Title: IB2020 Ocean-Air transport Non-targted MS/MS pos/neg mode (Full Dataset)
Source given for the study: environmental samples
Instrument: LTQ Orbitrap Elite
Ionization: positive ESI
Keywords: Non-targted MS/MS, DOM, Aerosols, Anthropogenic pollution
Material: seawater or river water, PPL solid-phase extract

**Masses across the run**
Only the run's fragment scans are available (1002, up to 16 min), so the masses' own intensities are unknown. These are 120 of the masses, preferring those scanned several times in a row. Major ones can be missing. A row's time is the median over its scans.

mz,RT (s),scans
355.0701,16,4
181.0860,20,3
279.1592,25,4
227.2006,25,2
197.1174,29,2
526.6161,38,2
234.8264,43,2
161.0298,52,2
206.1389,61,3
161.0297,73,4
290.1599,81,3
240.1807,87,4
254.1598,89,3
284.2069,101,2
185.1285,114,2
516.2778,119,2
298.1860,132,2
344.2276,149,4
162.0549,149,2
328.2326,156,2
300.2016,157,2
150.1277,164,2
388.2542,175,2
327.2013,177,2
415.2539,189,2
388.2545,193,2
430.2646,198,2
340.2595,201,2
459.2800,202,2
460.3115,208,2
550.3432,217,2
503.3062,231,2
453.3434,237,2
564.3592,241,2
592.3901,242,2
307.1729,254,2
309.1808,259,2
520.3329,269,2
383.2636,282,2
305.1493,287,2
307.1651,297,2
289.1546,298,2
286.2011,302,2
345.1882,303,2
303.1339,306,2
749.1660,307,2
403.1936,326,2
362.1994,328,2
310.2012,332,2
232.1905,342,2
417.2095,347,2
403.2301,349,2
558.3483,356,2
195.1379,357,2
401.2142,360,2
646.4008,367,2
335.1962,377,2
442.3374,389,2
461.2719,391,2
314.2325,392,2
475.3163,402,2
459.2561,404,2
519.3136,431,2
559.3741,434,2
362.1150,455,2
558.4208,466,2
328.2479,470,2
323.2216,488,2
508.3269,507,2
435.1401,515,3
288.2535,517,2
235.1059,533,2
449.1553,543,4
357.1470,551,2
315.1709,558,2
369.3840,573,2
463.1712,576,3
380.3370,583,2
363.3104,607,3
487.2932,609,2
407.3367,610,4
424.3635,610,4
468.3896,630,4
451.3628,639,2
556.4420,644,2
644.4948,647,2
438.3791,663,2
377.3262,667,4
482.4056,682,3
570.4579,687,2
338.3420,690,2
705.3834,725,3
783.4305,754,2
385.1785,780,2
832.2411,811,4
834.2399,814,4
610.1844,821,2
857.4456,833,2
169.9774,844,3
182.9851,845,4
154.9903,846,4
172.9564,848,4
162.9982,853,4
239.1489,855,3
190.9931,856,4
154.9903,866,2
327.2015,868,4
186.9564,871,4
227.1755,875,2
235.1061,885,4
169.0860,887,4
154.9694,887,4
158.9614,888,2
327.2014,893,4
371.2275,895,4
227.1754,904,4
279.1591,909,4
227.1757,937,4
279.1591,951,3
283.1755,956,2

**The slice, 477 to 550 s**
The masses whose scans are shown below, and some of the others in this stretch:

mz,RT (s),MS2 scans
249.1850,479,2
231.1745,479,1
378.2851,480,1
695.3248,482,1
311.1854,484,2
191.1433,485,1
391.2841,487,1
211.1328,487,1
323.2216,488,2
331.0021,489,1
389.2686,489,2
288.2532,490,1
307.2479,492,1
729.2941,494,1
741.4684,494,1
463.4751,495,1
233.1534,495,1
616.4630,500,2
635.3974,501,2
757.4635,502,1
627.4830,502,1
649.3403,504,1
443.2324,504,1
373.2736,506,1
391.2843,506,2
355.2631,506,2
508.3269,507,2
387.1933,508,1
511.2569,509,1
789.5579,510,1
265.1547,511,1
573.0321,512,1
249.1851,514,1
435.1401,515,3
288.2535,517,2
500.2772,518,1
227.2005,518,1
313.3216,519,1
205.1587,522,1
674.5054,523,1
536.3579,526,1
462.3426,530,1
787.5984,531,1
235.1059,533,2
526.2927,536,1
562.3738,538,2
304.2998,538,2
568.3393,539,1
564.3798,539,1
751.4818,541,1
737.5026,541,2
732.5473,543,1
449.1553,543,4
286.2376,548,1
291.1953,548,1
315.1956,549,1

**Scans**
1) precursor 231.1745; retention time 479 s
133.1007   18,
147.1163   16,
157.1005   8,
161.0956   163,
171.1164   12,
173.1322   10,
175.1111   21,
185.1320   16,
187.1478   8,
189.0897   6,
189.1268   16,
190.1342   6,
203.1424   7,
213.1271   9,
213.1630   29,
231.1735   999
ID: Composition C16H23O+; not identified further. Estimated probability 0.99.
Fragment ions:
  m/z 133.1007 C10H13+ (loss of C6H10O)
  m/z 147.1163 C11H15+ (loss of C5H8O)
  m/z 157.1005 C12H13+ (loss of C4H10O)
  m/z 161.0956 C11H13O+ (loss of C5H10)
  m/z 171.1164 C13H15+ (loss of C3H8O)
  m/z 173.1322 C13H17+ (loss of C3H6O)
  m/z 175.1111 C12H15O+ (loss of C4H8)
  m/z 185.1320 C14H17+ (loss of C2H6O)
  m/z 187.1478 C14H19+ (loss of C2H4O)
  m/z 189.1268 C13H17O+ (loss of C3H6)
  m/z 203.1424 C14H19O+ (loss of C2H4)
  m/z 213.1630 C16H21+ (loss of H2O)
  m/z 231.1735 C16H23O+ precursor

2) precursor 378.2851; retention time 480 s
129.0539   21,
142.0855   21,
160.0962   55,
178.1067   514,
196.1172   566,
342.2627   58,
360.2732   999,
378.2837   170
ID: [M+H]+ of C19H39NO6; a weak lead is CCCCCCCCCCCC(=O)N(C)CC(O)C(O)C(O)C(O)CO or something close to it. Estimated probability 0.50.
Fragment ions:
  m/z 160.0962 C7H14NO3+
  m/z 178.1067 C7H16NO4+
  m/z 196.1172 C7H18NO5+
  m/z 342.2627 C19H36NO4+ (loss of 2 H2O)
  m/z 360.2732 C19H38NO5+ (loss of H2O)
  m/z 378.2837 C19H40NO6+ precursor
Candidates for C19H39NO6 [M+H]+, with the chance of each:
  0.41 CCCCCCCCCCCC(=O)N(C)CC(O)C(O)C(O)C(O)CO
  0.59 not listed

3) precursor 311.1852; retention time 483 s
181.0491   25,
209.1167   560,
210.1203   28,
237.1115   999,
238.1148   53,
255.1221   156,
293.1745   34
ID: Tentative composition C17H27O5+. Estimated probability 0.83.
Fragment ions:
  m/z 209.1167 C12H17O3+
  m/z 237.1115 C13H17O4+ (loss of C4H10O)
  m/z 255.1221 C13H19O5+ (loss of C4H8)

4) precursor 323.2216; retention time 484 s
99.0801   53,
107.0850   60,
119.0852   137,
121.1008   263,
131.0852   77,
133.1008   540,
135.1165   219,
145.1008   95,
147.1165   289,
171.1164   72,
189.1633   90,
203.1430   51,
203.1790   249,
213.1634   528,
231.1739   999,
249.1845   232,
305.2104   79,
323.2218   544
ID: Composition C19H31O4+; not identified further. Estimated probability 1.00.
Fragment ions:
  m/z 99.0801 C6H11O+
  m/z 107.0850 C8H11+
  m/z 119.0852 C9H11+
  m/z 121.1008 C9H13+
  m/z 131.0852 C10H11+
  m/z 133.1008 C10H13+
  m/z 135.1165 C10H15+
  m/z 145.1008 C11H13+
  m/z 147.1165 C11H15+
  m/z 171.1164 C13H15+
  m/z 189.1633 C14H21+
  m/z 203.1430 C14H19O+
  m/z 203.1790 C15H23+
  m/z 213.1634 C16H21+
  m/z 231.1739 C16H23O+ (loss of C3H8O3)
  m/z 249.1845 C16H25O2+ (loss of C3H6O2)
  m/z 305.2104 C19H29O3+ (loss of H2O)
  m/z 323.2218 C19H31O4+ precursor

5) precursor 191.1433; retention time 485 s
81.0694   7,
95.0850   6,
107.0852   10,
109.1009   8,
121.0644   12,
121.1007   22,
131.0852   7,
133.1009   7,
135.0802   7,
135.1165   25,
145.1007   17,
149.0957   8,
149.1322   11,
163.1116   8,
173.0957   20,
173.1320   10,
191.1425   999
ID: Composition C13H19O+; not identified further. Estimated probability 1.00.
Fragment ions:
  m/z 81.0694 C6H9+
  m/z 95.0850 C7H11+ (loss of C6H8O)
  m/z 107.0852 C8H11+ (loss of C5H8O)
  m/z 109.1009 C8H13+ (loss of C5H6O)
  m/z 121.0644 C8H9O+ (loss of C5H10)
  m/z 121.1007 C9H13+ (loss of C4H6O)
  m/z 131.0852 C10H11+ (loss of C3H8O)
  m/z 133.1009 C10H13+ (loss of C3H6O)
  m/z 135.0802 C9H11O+ (loss of C4H8)
  m/z 135.1165 C10H15+ (loss of C3H4O)
  m/z 145.1007 C11H13+ (loss of C2H6O)
  m/z 149.0957 C10H13O+ (loss of C3H6)
  m/z 149.1322 C11H17+ (loss of C2H2O)
  m/z 163.1116 C11H15O+ (loss of C2H4)
  m/z 173.1320 C13H17+ (loss of H2O)
  m/z 191.1425 C13H19O+ precursor

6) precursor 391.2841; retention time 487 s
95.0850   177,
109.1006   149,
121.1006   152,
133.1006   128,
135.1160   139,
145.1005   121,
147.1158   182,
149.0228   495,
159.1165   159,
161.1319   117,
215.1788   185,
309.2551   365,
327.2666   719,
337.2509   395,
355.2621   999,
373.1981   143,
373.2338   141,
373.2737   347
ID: Composition C24H39O4+; not identified further. Estimated probability 1.00. Class: Steroids and steroid derivatives.
Fragment ions:
  m/z 95.0850 C7H11+
  m/z 109.1006 C8H13+
  m/z 121.1006 C9H13+
  m/z 133.1006 C10H13+
  m/z 135.1160 C10H15+
  m/z 145.1005 C11H13+
  m/z 147.1158 C11H15+
  m/z 149.0228 C8H5O3+
  m/z 159.1165 C12H15+
  m/z 161.1319 C12H17+
  m/z 215.1788 C16H23+
  m/z 327.2666 C23H35O+ (loss of CH2O2 + H2O)
  m/z 337.2509 C24H33O+ (loss of 3 H2O)
  m/z 355.2621 C24H35O2+ (loss of 2 H2O)

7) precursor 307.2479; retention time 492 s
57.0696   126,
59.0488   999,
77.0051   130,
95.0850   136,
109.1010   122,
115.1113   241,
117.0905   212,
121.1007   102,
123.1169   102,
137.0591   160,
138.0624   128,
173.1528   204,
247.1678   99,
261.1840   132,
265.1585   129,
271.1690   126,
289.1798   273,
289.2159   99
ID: Composition C16H35O5+; not identified further. Estimated probability 0.92.
Fragment ions:
  m/z 57.0696 C4H9+
  m/z 59.0488 C3H7O+
  m/z 95.0850 C7H11+
  m/z 109.1010 C8H13+
  m/z 115.1113 C7H15O+
  m/z 117.0905 C6H13O2+
  m/z 121.1007 C9H13+
  m/z 123.1169 C9H15+
  m/z 173.1528 C10H21O2+
Candidates for C16H34O5 [M+H]+, with the chance of each:
  0.38 3-[3-[3-(3-butoxypropoxy)propoxy]propoxy]propan-1-ol, CCCCOCCCOCCCOCCCOCCCO
  0.13 2-[2-[2-(2-butoxypropoxy)propoxy]propoxy]propan-1-ol, CCCCOC(C)COC(C)COC(C)COC(C)CO
  0.04 2-[2-[2-(2-butan-2-yloxypropoxy)propoxy]propoxy]propan-1-ol, CCC(C)OC(C)COC(C)COC(C)COC(C)CO
  0.45 not listed

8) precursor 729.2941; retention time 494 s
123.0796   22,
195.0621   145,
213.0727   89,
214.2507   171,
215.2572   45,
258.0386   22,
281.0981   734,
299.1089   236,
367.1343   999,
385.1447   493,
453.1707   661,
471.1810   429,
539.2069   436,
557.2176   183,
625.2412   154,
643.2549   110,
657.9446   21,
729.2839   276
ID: Ion C32H50NaO17+, likely [M+Na]+ of C32H50O17; structure open. Estimated probability 0.97.
Fragment ions:
  m/z 195.0621 C8H12NaO4+
  m/z 213.0727 C8H14NaO5+
  m/z 281.0981 C12H18NaO6+
  m/z 299.1089 C12H20NaO7+
  m/z 367.1343 C16H24NaO8+
  m/z 385.1447 C16H26NaO9+
  m/z 453.1707 C20H30NaO10+
  m/z 471.1810 C20H32NaO11+
  m/z 539.2069 C24H36NaO12+
  m/z 557.2176 C24H38NaO13+
  m/z 643.2549 C28H44NaO15+ (loss of C4H6O2)
  m/z 729.2839 C32H50NaO17+ precursor
Candidates for C32H50O17 [M+Na]+, with the chance of each:
  0.23 CC(O)CC(=O)OC(C)CC(=O)OC(C)CC(=O)OC(C)CC(=O)OC(C)CC(=O)OC(C)CC(=O)OC(C)CC(=O)OC(C)CC(=O)O (in silico)
  0.77 not listed

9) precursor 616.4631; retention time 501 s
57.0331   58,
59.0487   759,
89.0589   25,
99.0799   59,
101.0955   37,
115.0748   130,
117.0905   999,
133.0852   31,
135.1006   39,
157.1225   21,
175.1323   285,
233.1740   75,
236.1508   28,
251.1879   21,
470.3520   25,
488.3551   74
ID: Likely PPG (10), CC(O)COC(C)COC(C)COC(C)COC(C)COC(C)COC(C)COC(C)COC(C)COC(C)CO (C30H62O11, [M+NH4]+). Estimated probability 0.80. Class: Organooxygen compounds.
Fragment ions:
  m/z 57.0331 C3H5O+
  m/z 59.0487 C3H7O+
  m/z 99.0799 C6H11O+
  m/z 115.0748 C6H11O2+
  m/z 117.0905 C6H13O2+
  m/z 175.1323 C9H19O3+
  m/z 233.1740 C12H25O4+
Candidates for C30H62O11 [M+NH4]+, with the chance of each:
  0.80 PPG (10), CC(O)COC(C)COC(C)COC(C)COC(C)COC(C)COC(C)COC(C)COC(C)COC(C)CO
  0.06 CC(O)COC(C)COC(C)COC(C)COC(C)COCC(C)OCC(C)OCC(C)OCC(C)OCC(C)O
  0.14 not listed

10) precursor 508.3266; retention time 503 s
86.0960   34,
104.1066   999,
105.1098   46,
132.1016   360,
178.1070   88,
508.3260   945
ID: [M+H]+ of C28H45NO7; probably CCC=CCC=CCC=CCC=CCC=CCC(=O)OCC(O)COC(OCC[N+](C)(C)C)C(=O)[O-] or a near isomer. Estimated probability 0.71.
Fragment ions:
  m/z 104.1066 C5H14NO+
  m/z 132.1016 C6H14NO2+
  m/z 178.1070 C7H16NO4+
  m/z 508.3260 C28H46NO7+ precursor

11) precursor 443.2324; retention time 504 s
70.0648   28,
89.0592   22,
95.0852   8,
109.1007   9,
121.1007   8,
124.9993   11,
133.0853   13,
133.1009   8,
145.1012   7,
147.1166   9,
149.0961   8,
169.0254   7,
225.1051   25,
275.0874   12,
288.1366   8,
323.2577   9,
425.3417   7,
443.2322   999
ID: Fragments with one fitting formula: 147.1166 C11H15+, 133.1009 C10H13+, 133.0853 C6H13O3+, 121.1007 C9H13+, 109.1007 C8H13+, 95.0852 C7H11+, 89.0592 C4H9O2+, 70.0648 C4H8N+. Commonly read as 133.0853 (polyethylene glycol unit), 89.0592 (polyethylene glycol unit), 70.0648 (proline immonium), though other structures fit.

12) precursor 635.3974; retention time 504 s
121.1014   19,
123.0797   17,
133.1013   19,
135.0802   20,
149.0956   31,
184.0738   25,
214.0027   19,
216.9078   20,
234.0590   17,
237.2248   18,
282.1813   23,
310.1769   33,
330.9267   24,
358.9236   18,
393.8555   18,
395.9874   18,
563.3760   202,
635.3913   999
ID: Fragments with one fitting formula: 149.0956 C10H13O+, 135.0802 C9H11O+, 123.0797 C8H11O+.

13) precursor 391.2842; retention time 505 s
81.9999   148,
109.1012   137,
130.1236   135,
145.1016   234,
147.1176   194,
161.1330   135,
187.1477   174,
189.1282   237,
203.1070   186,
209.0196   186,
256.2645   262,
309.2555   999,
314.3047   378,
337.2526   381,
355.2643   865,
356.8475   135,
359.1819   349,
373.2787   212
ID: Ion C24H39O4+, likely [M+H]+ of C24H38O4; structure open.

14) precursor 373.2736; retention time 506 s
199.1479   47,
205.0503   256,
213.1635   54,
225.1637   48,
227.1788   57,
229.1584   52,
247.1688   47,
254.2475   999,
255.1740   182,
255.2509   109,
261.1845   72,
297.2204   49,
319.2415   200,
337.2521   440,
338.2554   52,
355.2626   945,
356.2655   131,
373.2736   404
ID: Tentative composition C24H37O3+. Estimated probability 0.77.
Fragment ions:
  m/z 199.1479 C15H19+
  m/z 213.1635 C16H21+
  m/z 225.1637 C17H21+
  m/z 227.1788 C17H23+
  m/z 229.1584 C16H21O+
  m/z 247.1688 C16H23O2+
  m/z 255.1740 C18H23O+
  m/z 261.1845 C17H25O2+
  m/z 297.2204 C21H29O+ (loss of C3H8O2)
  m/z 319.2415 C24H31+ (loss of 3 H2O)
  m/z 337.2521 C24H33O+ (loss of 2 H2O)
  m/z 355.2626 C24H35O2+ (loss of H2O)
  m/z 373.2736 C24H37O3+ precursor

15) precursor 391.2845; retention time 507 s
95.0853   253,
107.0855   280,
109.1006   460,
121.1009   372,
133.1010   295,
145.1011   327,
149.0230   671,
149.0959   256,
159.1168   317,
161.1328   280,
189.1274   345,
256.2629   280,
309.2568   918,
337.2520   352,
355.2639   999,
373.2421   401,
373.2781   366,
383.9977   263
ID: Composition C24H39O4+; not identified further. Estimated probability 0.99.
Fragment ions:
  m/z 95.0853 C7H11+
  m/z 107.0855 C8H11+
  m/z 109.1006 C8H13+
  m/z 121.1009 C9H13+
  m/z 133.1010 C10H13+
  m/z 145.1011 C11H13+
  m/z 149.0230 C8H5O3+
  m/z 149.0959 C10H13O+
  m/z 159.1168 C12H15+
  m/z 161.1328 C12H17+
  m/z 189.1274 C13H17O+
  m/z 309.2568 C23H33+
  m/z 337.2520 C24H33O+ (loss of 3 H2O)

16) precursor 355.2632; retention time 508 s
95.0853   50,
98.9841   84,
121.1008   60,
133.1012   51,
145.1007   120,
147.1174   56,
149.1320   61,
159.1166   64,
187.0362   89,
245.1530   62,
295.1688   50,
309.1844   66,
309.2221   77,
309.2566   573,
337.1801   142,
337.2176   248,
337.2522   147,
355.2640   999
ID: Comes out with scan 13, and together they fit one molecule, C24H38O4, as [M+H]+ there and [M+H-2H2O]+ here. The ion is then C24H35O2+.
Fragment ions:
  m/z 95.0853 C7H11+
  m/z 121.1008 C9H13+
  m/z 133.1012 C10H13+
  m/z 145.1007 C11H13+
  m/z 149.1320 C11H17+
  m/z 159.1166 C12H15+
  m/z 245.1530 C16H21O2+
  m/z 309.2566 C23H33+ (loss of CH2O2)
  m/z 337.2522 C24H33O+ (loss of H2O)
  m/z 355.2640 C24H35O2+ precursor

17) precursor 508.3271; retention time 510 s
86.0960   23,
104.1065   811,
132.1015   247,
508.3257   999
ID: [M+H]+ of C28H45NO7; probably CCC=CCC=CCC=CCC=CCC=CCC(=O)OCC(O)COC(OCC[N+](C)(C)C)C(=O)[O-] or a near isomer. Estimated probability 0.71.
Fragment ions:
  m/z 104.1065 C5H14NO+
  m/z 132.1015 C6H14NO2+
  m/z 508.3257 C28H46NO7+ precursor

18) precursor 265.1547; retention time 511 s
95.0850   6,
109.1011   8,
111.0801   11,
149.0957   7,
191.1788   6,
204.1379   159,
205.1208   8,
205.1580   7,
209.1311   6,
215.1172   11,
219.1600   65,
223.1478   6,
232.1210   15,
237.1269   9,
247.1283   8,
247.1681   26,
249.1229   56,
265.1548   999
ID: Tentative composition C14H21N2O3+. Estimated probability 0.63.
Fragment ions:
  m/z 109.1011 C8H13+
  m/z 111.0801 C7H11O+
  m/z 149.0957 C10H13O+
  m/z 204.1379 C13H18NO+ (loss of CH3NO2)
  m/z 205.1208 C13H17O2+ (loss of CH4N2O)
  m/z 215.1172 C13H15N2O+
  m/z 249.1229 C13H17N2O3+ (loss of CH4)
  m/z 265.1548 C14H21N2O3+ precursor

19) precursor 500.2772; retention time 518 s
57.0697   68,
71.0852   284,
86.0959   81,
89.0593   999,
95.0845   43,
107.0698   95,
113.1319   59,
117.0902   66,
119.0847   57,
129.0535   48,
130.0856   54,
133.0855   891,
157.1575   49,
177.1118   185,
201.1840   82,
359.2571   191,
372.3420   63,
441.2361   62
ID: Tentative composition C25H43NO7P+. A better scan would help confirm this. Estimated probability 0.80.
Fragment ions:
  m/z 57.0697 C4H9+
  m/z 71.0852 C5H11+
  m/z 86.0959 C5H12N+
  m/z 95.0845 C7H11+
  m/z 107.0698 C4H11O3+
  m/z 113.1319 C8H17+
  m/z 117.0902 C6H13O2+
  m/z 119.0847 C9H11+
  m/z 129.0535 C6H9O3+
  m/z 130.0856 C6H12NO2+
  m/z 157.1575 C10H21O+
  m/z 201.1840 C12H25O2+
  m/z 359.2571 C23H35O3+

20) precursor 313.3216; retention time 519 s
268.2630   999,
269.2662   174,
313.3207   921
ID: [M+H]+ of C19H40N2O; probably N-[3-(dimethylamino)propyl]tetradecanamide, CCCCCCCCCCCCCC(=O)NCCCN(C)C or a near isomer. Estimated probability 0.81. Class: Fatty Acyls.
Fragment ions:
  m/z 268.2630 C17H34NO+ (loss of C2H7N)
  m/z 313.3207 C19H41N2O+ precursor

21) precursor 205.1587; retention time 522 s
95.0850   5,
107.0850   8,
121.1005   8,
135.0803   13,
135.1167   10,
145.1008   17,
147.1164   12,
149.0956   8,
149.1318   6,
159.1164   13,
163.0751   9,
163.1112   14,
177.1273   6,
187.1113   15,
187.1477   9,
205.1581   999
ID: Composition C14H21O+; not identified further. Estimated probability 1.00.
Fragment ions:
  m/z 95.0850 C7H11+
  m/z 107.0850 C8H11+ (loss of C6H10O)
  m/z 121.1005 C9H13+ (loss of C5H8O)
  m/z 135.0803 C9H11O+ (loss of C5H10)
  m/z 135.1167 C10H15+ (loss of C4H6O)
  m/z 145.1008 C11H13+ (loss of C3H8O)
  m/z 147.1164 C11H15+ (loss of C3H6O)
  m/z 149.0956 C10H13O+ (loss of C4H8)
  m/z 149.1318 C11H17+ (loss of C3H4O)
  m/z 159.1164 C12H15+ (loss of C2H6O)
  m/z 163.1112 C11H15O+ (loss of C3H6)
  m/z 177.1273 C12H17O+ (loss of C2H4)
  m/z 187.1477 C14H19+ (loss of H2O)
  m/z 205.1581 C14H21O+ precursor

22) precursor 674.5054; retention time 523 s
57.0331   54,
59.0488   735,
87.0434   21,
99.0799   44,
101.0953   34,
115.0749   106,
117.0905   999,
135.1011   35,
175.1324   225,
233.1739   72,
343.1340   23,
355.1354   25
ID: PPG (11), CC(O)COC(C)COC(C)COC(C)COC(C)COC(C)COC(C)COC(C)COC(C)COC(C)COC(C)CO; C33H68O12, [M+NH4]+. No standard was run. Estimated probability 0.92. Class: Organooxygen compounds.
Fragment ions:
  m/z 57.0331 C3H5O+
  m/z 59.0488 C3H7O+
  m/z 99.0799 C6H11O+
  m/z 115.0749 C6H11O2+
  m/z 117.0905 C6H13O2+
  m/z 175.1324 C9H19O3+
  m/z 233.1739 C12H25O4+
Candidates for C33H68O12 [M+NH4]+, with the chance of each:
  0.92 PPG (11), CC(O)COC(C)COC(C)COC(C)COC(C)COC(C)COC(C)COC(C)COC(C)COC(C)COC(C)CO
  0.08 not listed

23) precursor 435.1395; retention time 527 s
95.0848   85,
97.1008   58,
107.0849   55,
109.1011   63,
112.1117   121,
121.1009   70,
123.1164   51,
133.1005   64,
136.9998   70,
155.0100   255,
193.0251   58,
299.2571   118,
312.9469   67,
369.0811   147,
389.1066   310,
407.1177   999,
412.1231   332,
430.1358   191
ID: Fragments with one fitting formula: 133.1005 C10H13+, 123.1164 C9H15+, 121.1009 C9H13+, 112.1117 C7H14N+, 109.1011 C8H13+, 107.0849 C8H11+, 97.1008 C7H13+, 95.0848 C7H11+.

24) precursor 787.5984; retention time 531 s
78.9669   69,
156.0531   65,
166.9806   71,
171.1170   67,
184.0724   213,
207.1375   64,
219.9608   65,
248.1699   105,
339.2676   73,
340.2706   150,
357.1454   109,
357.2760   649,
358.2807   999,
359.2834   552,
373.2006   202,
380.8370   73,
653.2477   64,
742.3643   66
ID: Tentative composition C48H81O8+. What was isolated is the M+2 isotope of that ion.

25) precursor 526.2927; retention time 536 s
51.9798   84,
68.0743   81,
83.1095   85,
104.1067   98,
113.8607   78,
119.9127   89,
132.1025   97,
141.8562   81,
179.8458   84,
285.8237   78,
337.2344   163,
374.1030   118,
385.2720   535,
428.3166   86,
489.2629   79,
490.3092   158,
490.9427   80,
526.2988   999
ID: [M+H]+ of LPE 22:6, C27H44NO7P (rule-based lipid annotation).
Fragment ions:
  m/z 385.2720 C25H37O3+
  m/z 489.2629 C27H40NO5P+•

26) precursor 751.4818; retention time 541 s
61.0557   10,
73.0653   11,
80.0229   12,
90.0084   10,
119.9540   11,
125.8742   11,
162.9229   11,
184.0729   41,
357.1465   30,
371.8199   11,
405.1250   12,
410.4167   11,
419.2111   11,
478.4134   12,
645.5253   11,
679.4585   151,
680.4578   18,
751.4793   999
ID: Composition C44H68N2O6P+; not identified further. A better scan would help confirm this. Estimated probability 0.91.
Fragment ions:
  m/z 73.0653 C4H9O+
  m/z 184.0729 C5H15NO4P+
  m/z 357.1465 C24H21O3+
  m/z 679.4585 C41H64N2O4P+ (loss of C3H4O2)
  m/z 751.4793 C44H68N2O6P+ precursor

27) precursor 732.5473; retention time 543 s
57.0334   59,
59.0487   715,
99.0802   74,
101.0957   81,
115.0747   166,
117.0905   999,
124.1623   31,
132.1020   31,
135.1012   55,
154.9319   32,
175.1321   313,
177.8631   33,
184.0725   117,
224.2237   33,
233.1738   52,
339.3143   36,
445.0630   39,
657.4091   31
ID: PPG (12), CC(O)COC(C)COC(C)COC(C)COC(C)COC(C)COC(C)COC(C)COC(C)COC(C)COC(C)COC(C)CO; C36H74O13, [M+NH4]+. No standard was run. Estimated probability 0.92.
Fragment ions:
  m/z 57.0334 C3H5O+
  m/z 59.0487 C3H7O+
  m/z 99.0802 C6H11O+
  m/z 101.0957 C6H13O+
  m/z 115.0747 C6H11O2+
  m/z 117.0905 C6H13O2+
  m/z 135.1012 C6H15O3+
  m/z 175.1321 C9H19O3+
  m/z 233.1738 C12H25O4+
Candidates for C36H74O13 [M+NH4]+, with the chance of each:
  0.92 PPG (12), CC(O)COC(C)COC(C)COC(C)COC(C)COC(C)COC(C)COC(C)COC(C)COC(C)COC(C)COC(C)CO
  0.08 not listed

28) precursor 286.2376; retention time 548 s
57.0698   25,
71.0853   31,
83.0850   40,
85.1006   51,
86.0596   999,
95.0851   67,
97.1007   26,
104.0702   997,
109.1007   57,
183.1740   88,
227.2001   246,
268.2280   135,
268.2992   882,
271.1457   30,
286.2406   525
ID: Ion C16H32NO3+, likely [M+H]+ of C16H31NO3; structure open. Estimated probability 0.87.
Fragment ions:
  m/z 85.1006 C6H13+
  m/z 86.0596 C4H8NO+
  m/z 95.0851 C7H11+
  m/z 104.0702 C4H10NO2+
  m/z 109.1007 C8H13+
  m/z 183.1740 C12H23O+
  m/z 227.2001 C14H27O2+ (loss of C2H5NO)

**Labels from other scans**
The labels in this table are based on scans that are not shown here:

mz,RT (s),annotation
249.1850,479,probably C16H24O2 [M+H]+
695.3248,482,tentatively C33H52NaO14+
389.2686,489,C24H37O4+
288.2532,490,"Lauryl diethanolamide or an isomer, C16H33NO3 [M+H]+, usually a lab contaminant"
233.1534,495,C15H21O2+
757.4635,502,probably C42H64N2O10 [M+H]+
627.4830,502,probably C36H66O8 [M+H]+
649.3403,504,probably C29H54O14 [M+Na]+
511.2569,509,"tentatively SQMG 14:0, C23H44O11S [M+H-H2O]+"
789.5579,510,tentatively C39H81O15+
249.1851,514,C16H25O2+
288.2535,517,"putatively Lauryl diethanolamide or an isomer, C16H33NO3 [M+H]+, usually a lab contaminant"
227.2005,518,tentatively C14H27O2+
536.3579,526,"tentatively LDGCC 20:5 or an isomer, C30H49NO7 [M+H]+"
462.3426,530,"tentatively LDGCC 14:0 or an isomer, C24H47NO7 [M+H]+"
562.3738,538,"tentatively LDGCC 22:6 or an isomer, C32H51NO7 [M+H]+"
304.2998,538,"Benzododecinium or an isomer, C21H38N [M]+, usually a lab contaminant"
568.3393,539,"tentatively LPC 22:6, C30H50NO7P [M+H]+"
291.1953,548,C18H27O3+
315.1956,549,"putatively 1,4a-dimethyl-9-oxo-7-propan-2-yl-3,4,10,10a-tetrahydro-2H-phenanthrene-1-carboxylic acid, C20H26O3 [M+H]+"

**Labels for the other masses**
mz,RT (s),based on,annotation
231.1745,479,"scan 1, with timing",probably [M+H-H2O]+ of the molecule that gives 249.1850 (C16H24O2)
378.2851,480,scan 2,"tentatively CCCCCCCCCCCC(=O)N(C)CC(O)C(O)C(O)C(O)CO or an isomer, C19H39NO6 [M+H]+, usually a lab contaminant"
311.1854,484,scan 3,tentatively C17H27O5+
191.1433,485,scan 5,C13H19O+
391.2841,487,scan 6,C24H39O4+
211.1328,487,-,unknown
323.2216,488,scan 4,C19H31O4+
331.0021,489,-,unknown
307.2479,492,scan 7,C16H35O5+
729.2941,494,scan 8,probably C32H50O17 [M+Na]+
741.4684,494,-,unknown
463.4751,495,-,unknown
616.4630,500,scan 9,"likely PPG (10), C30H62O11 [M+NH4]+, usually a lab contaminant"
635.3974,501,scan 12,unknown
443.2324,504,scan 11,unknown
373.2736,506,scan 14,tentatively C24H37O3+
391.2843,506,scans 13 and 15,probably C24H38O4 [M+H]+
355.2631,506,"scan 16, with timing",probably [M+H-2H2O]+ of the molecule that gives 391.2843 (C24H38O4)
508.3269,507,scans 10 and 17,"likely CCC=CCC=CCC=CCC=CCC=CCC(=O)OCC(O)COC(OCC[N+](C)(C)C)C(=O)[O-] or an isomer, C28H45NO7 [M+H]+"
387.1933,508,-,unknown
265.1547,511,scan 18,tentatively C14H21N2O3+
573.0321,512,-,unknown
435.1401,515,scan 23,unknown
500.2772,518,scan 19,tentatively C25H43NO7P+
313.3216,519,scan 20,"likely N-[3-(dimethylamino)propyl]tetradecanamide or an isomer, C19H40N2O [M+H]+, usually a lab contaminant"
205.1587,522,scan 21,C14H21O+
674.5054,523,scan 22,"PPG (11), C33H68O12 [M+NH4]+, usually a lab contaminant"
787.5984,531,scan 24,perhaps an isotope peak of C48H81O8+
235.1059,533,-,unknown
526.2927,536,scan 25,"LPE 22:6, C27H44NO7P [M+H]+"
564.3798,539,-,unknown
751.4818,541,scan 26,probably C44H68N2O6P+
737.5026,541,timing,"probably [M+Na]+ of the molecule that gives 732.5473 (PPG (12)), usually a lab contaminant"
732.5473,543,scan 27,"PPG (12), C36H74O13 [M+NH4]+, usually a lab contaminant"
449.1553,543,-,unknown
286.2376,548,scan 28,probably C16H31NO3 [M+H]+

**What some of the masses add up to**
- At 479 s, 2 masses probably come from one molecule, C16H24O2: 249.1850 [M+H]+ and 231.1745 [M+H-H2O]+.
- At 506 s, 2 masses probably come from one molecule, C24H38O4: 391.2843 [M+H]+ and 355.2631 [M+H-2H2O]+.
- At 543 s, 2 masses probably come from one molecule, PPG (12) (C36H74O13), usually a lab contaminant: 732.5473 [M+NH4]+ and 737.5026 [M+Na]+.